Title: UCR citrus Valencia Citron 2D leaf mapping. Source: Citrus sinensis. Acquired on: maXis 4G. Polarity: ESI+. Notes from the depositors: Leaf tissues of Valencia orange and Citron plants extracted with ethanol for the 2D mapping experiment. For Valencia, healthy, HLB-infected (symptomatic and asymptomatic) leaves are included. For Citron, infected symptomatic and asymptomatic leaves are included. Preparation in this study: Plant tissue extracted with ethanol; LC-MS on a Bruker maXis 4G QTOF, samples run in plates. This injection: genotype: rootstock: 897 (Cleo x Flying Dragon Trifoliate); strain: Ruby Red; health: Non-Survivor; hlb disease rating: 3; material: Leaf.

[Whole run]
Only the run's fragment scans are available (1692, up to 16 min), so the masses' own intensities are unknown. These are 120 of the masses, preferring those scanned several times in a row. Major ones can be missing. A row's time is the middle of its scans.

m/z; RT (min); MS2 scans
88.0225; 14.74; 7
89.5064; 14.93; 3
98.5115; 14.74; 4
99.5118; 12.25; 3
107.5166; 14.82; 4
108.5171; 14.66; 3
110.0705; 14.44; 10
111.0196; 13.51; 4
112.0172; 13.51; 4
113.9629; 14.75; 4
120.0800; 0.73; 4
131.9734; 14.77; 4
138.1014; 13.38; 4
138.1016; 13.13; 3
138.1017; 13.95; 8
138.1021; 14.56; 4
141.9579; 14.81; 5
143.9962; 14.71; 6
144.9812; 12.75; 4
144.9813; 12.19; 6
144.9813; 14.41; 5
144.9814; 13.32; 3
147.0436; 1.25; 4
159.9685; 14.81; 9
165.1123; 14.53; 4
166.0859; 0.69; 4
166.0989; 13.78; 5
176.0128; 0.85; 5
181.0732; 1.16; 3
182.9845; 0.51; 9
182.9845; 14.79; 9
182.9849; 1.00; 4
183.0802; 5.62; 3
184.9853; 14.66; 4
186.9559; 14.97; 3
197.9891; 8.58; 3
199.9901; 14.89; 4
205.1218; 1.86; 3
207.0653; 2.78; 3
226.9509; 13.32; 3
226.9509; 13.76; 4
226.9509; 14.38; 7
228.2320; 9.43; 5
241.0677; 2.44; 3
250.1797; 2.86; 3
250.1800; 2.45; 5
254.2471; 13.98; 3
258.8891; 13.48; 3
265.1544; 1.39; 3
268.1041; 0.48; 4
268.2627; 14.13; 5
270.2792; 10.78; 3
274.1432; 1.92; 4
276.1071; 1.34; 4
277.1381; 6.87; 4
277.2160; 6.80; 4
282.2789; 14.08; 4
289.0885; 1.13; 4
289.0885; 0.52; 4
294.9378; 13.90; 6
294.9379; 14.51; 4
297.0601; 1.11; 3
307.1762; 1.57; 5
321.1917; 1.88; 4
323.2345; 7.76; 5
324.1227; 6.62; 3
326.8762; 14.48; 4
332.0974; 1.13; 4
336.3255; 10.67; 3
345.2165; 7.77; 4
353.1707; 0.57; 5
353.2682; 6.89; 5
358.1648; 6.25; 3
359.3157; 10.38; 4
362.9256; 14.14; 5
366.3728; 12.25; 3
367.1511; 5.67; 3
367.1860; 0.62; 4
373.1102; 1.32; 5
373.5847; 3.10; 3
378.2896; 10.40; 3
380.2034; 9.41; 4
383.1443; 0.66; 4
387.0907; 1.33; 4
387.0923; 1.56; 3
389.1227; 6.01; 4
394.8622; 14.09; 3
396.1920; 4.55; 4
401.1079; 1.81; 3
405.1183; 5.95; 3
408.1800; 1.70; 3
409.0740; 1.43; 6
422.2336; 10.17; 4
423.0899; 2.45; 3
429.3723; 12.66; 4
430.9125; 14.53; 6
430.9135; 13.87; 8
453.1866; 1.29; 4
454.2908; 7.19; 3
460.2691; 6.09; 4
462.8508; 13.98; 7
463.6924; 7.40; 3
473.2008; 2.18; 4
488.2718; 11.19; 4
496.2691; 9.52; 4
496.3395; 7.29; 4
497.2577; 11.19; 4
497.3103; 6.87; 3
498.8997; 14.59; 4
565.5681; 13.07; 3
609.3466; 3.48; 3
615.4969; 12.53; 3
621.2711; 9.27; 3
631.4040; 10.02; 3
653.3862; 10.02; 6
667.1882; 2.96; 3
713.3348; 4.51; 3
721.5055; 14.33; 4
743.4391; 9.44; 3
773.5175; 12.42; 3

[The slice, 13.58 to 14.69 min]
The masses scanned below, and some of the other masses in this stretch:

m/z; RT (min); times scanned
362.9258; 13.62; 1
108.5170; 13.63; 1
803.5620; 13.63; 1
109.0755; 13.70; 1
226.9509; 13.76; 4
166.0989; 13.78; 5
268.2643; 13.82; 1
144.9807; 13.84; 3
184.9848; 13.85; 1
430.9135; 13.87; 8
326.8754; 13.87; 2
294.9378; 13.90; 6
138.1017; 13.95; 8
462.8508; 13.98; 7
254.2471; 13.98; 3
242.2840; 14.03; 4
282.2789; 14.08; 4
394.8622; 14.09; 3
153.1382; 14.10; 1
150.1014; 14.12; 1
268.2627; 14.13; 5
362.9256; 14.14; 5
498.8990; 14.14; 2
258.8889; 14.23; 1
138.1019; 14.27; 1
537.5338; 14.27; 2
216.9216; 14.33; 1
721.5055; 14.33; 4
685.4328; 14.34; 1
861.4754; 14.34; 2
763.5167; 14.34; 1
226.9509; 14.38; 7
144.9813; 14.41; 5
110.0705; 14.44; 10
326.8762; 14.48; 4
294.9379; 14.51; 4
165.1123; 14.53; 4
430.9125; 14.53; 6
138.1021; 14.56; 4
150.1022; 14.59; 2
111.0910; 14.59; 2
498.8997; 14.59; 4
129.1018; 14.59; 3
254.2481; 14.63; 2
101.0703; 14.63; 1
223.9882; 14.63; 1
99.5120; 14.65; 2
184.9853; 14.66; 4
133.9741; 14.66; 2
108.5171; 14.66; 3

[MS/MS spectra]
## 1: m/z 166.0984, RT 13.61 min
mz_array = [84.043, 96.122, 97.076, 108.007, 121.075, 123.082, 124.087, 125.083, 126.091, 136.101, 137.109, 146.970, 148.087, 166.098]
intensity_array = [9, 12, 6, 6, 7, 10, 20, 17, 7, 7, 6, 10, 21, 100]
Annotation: Ion formula probably C8H12N3O+. This scan alone may not settle the call.
Fragment ions:
- m/z 166.098 precursor
- m/z 148.087 C8H10N3+ (H2O lost)
- m/z 126.091 C7H12NO+ (CN2 lost)
- m/z 124.087 C6H10N3+ (C2H2O lost)
- m/z 121.075 C7H9N2+ (CH3NO lost)
- m/z 97.076 C5H9N2+ (C3H3NO lost)
- m/z 84.043 C4H6NO+ (C4H6N2 lost)
Structure candidates for C8H11N3O [M+H]+, most likely first:
- N-(2,5-dimethylpyrimidin-4-yl)acetamide, CC(=O)Nc1nc(C)ncc1C (in silico), p=0.06
- CC(=O)Nc1cnc(C)nc1C (in silico), p=0.03
- CC(=O)Nc1nc(C)cnc1C (in silico), p=0.03
- not listed, p=0.88

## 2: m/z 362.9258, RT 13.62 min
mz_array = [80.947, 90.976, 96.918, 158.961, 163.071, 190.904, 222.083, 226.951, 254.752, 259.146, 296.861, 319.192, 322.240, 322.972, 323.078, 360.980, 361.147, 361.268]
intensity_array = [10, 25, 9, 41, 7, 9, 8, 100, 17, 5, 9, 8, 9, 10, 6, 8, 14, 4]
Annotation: Likely salt cluster ion.

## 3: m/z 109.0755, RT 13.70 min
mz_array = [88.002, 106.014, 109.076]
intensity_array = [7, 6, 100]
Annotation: Ion formula probably C6H9N2+. This scan alone may not settle the call.

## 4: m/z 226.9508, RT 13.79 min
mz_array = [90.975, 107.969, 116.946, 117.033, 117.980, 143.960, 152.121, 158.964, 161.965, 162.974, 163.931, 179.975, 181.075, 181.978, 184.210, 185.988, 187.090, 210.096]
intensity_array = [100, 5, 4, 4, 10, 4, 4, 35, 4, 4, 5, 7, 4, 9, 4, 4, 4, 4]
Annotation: Likely salt cluster ion.

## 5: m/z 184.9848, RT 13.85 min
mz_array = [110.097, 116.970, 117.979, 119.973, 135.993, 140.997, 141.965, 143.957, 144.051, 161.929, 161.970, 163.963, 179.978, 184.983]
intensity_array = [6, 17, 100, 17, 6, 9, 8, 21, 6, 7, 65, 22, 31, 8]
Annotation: Likely inorganic or metal-containing ion.

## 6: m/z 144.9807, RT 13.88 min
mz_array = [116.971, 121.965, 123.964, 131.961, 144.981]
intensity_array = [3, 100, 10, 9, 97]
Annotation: Likely inorganic or metal-containing ion.

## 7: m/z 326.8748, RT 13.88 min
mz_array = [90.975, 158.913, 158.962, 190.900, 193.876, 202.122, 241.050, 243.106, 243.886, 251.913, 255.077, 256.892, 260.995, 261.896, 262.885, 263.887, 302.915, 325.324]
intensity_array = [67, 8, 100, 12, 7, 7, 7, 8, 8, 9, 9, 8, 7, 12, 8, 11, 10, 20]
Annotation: Likely inorganic or metal-containing ion. This scan alone may not settle the call.

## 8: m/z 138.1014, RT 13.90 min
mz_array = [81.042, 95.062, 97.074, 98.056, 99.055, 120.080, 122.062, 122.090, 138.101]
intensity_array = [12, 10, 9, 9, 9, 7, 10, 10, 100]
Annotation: Ion formula probably C7H12N3+. This scan alone may not settle the call.

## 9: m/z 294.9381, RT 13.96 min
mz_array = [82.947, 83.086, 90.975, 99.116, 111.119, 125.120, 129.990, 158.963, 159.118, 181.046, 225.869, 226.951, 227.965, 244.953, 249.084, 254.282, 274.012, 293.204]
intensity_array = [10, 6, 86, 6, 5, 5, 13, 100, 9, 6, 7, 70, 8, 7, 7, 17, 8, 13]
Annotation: Likely salt cluster ion.

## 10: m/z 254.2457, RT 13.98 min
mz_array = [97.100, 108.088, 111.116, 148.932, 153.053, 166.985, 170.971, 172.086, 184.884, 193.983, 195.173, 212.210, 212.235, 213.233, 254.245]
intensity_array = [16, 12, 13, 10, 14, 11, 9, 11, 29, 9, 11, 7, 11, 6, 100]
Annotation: Ion formula probably C16H32NO+. This scan alone may not settle the call.

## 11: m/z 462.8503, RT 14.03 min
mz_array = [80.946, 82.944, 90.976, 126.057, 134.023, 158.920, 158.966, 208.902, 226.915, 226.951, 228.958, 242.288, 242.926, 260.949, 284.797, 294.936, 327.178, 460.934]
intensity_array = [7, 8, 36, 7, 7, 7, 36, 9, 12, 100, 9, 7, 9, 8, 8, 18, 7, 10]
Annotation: Likely inorganic or metal-containing ion. This scan alone may not settle the call.

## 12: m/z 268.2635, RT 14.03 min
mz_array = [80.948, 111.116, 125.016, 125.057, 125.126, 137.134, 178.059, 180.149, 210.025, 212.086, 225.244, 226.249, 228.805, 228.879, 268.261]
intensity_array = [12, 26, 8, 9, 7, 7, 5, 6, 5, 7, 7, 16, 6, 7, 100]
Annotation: Ion formula probably C17H34NO+. This scan alone may not settle the call.

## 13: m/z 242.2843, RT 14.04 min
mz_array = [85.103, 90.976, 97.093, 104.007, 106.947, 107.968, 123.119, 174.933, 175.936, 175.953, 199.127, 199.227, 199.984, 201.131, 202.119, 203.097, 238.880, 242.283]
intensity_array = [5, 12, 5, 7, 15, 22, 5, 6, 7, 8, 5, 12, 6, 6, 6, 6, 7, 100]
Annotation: Ion formula probably C16H36N+.

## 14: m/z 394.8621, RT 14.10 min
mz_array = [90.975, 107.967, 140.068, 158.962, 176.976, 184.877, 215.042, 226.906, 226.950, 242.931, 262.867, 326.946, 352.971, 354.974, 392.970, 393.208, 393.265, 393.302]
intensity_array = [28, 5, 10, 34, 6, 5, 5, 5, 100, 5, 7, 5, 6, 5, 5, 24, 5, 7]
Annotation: Likely inorganic or metal-containing ion. This scan alone may not settle the call.

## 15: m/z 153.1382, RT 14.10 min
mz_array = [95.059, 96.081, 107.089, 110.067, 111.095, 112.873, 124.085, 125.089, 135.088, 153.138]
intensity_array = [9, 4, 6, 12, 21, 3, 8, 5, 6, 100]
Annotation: Ion formula probably C9H17N2+. This scan alone may not settle the call.

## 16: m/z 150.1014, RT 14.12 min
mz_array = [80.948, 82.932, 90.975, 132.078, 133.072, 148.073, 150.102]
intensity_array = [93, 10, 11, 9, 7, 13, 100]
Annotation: Composition C8H12N3+; not identified further. This scan alone may not settle the call.

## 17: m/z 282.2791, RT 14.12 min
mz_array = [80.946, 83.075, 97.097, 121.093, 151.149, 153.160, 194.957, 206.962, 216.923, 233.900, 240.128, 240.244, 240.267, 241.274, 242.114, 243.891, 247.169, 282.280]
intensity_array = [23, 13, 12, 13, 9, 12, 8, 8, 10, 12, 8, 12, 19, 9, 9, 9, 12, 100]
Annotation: Ion formula probably C18H36NO+.

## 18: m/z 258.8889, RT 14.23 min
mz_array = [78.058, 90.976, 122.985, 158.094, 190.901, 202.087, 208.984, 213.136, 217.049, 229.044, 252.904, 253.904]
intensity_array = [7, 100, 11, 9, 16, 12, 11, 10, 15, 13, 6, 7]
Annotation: Reads as salt cluster ion (CH5O4Cl2Na3K+). This scan alone may not settle the call.

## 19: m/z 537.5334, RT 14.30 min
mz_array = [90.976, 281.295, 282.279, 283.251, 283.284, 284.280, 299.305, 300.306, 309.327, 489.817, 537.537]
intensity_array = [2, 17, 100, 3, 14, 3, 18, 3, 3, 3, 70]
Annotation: Tentatively N-[2-(hexadecanoylamino)ethyl]hexadecanamide, CCCCCCCCCCCCCCCC(=O)NCCNC(=O)CCCCCCCCCCCCCCC or a related isomer (C34H68N2O2, [M+H]+). Class: Fatty Acyls.
Fragment ions:
- m/z 537.537 precursor
- m/z 299.305 C18H39N2O+
- m/z 282.279 C18H36NO+
- m/z 281.295 C18H37N2+

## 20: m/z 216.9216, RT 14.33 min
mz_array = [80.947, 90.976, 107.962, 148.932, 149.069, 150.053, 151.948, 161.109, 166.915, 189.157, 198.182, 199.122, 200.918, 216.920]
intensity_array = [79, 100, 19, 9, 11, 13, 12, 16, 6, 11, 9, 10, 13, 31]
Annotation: Reads as salt cluster ion (C2O2ClF3Na3+). This scan alone may not settle the call.

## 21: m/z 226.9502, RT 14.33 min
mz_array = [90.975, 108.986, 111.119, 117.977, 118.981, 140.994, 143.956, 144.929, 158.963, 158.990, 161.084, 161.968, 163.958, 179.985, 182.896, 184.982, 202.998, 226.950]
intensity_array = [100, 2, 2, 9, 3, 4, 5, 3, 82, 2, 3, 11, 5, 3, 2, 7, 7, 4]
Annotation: Likely salt cluster ion.

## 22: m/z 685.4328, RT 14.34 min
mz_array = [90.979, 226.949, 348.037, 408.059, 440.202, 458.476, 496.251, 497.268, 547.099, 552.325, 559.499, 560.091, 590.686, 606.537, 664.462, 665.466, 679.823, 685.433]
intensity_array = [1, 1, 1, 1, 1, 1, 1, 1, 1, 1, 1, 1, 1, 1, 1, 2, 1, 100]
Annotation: Composition C42H63NaO4P+; not identified further. Another ion of the same compound would help confirm this.

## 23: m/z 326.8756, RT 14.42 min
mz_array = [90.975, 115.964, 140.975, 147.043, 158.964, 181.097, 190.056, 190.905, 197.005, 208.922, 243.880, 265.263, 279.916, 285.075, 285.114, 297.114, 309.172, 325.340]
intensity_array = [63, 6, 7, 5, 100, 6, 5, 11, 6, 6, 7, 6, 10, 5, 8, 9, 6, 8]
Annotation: Likely inorganic or metal-containing ion. This scan alone may not settle the call.

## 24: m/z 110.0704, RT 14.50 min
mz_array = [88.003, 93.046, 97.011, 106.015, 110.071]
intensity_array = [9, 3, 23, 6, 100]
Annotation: Composition C5H8N3+; not identified further. This scan alone may not settle the call.

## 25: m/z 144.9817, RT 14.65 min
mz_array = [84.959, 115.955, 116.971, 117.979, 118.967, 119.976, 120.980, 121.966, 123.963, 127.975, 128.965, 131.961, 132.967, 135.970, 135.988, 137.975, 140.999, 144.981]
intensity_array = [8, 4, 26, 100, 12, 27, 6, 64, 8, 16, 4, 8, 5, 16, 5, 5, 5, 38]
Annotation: Likely inorganic or metal-containing ion.

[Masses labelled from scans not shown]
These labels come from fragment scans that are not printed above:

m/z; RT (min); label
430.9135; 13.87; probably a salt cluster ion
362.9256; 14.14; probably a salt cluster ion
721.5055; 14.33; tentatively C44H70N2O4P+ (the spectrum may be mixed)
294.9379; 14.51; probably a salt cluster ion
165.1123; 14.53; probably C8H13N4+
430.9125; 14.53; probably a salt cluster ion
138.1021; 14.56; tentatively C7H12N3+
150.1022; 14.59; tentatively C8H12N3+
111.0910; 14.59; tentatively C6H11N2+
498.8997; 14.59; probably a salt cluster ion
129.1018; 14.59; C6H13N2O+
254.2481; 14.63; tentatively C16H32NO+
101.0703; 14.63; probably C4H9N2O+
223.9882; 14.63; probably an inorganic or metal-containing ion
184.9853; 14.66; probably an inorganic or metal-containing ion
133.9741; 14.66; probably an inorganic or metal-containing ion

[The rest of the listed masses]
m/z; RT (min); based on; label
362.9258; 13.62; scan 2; probably a salt cluster ion
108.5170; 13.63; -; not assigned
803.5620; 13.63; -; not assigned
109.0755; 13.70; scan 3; tentatively C6H9N2+
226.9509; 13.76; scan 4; probably a salt cluster ion
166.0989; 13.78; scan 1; tentatively C8H12N3O+
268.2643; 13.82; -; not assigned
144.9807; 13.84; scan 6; probably an inorganic or metal-containing ion
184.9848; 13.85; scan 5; probably an inorganic or metal-containing ion
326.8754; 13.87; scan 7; probably an inorganic or metal-containing ion
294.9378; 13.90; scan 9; probably a salt cluster ion
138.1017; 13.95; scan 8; tentatively C7H12N3+
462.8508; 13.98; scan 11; probably an inorganic or metal-containing ion
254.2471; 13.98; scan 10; tentatively C16H32NO+
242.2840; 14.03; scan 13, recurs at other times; tentatively C16H36N+ (perhaps background, or a peak's tail)
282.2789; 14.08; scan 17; tentatively C18H36NO+
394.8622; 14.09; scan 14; probably an inorganic or metal-containing ion
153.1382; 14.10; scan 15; tentatively C9H17N2+
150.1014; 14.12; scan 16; probably C8H12N3+
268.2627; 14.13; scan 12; tentatively C17H34NO+
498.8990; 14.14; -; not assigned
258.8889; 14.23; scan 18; probably a salt cluster ion
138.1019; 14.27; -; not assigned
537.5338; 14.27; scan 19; tentatively N-[2-(hexadecanoylamino)ethyl]hexadecanamide or an isomer, C34H68N2O2 [M+H]+, usually a lab contaminant
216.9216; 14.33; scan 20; probably a salt cluster ion
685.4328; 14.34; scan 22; probably C42H63NaO4P+
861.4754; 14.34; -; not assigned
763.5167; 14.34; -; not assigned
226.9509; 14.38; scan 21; probably a salt cluster ion
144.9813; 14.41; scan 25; probably an inorganic or metal-containing ion
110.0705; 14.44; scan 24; probably C5H8N3+
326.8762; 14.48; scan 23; probably an inorganic or metal-containing ion
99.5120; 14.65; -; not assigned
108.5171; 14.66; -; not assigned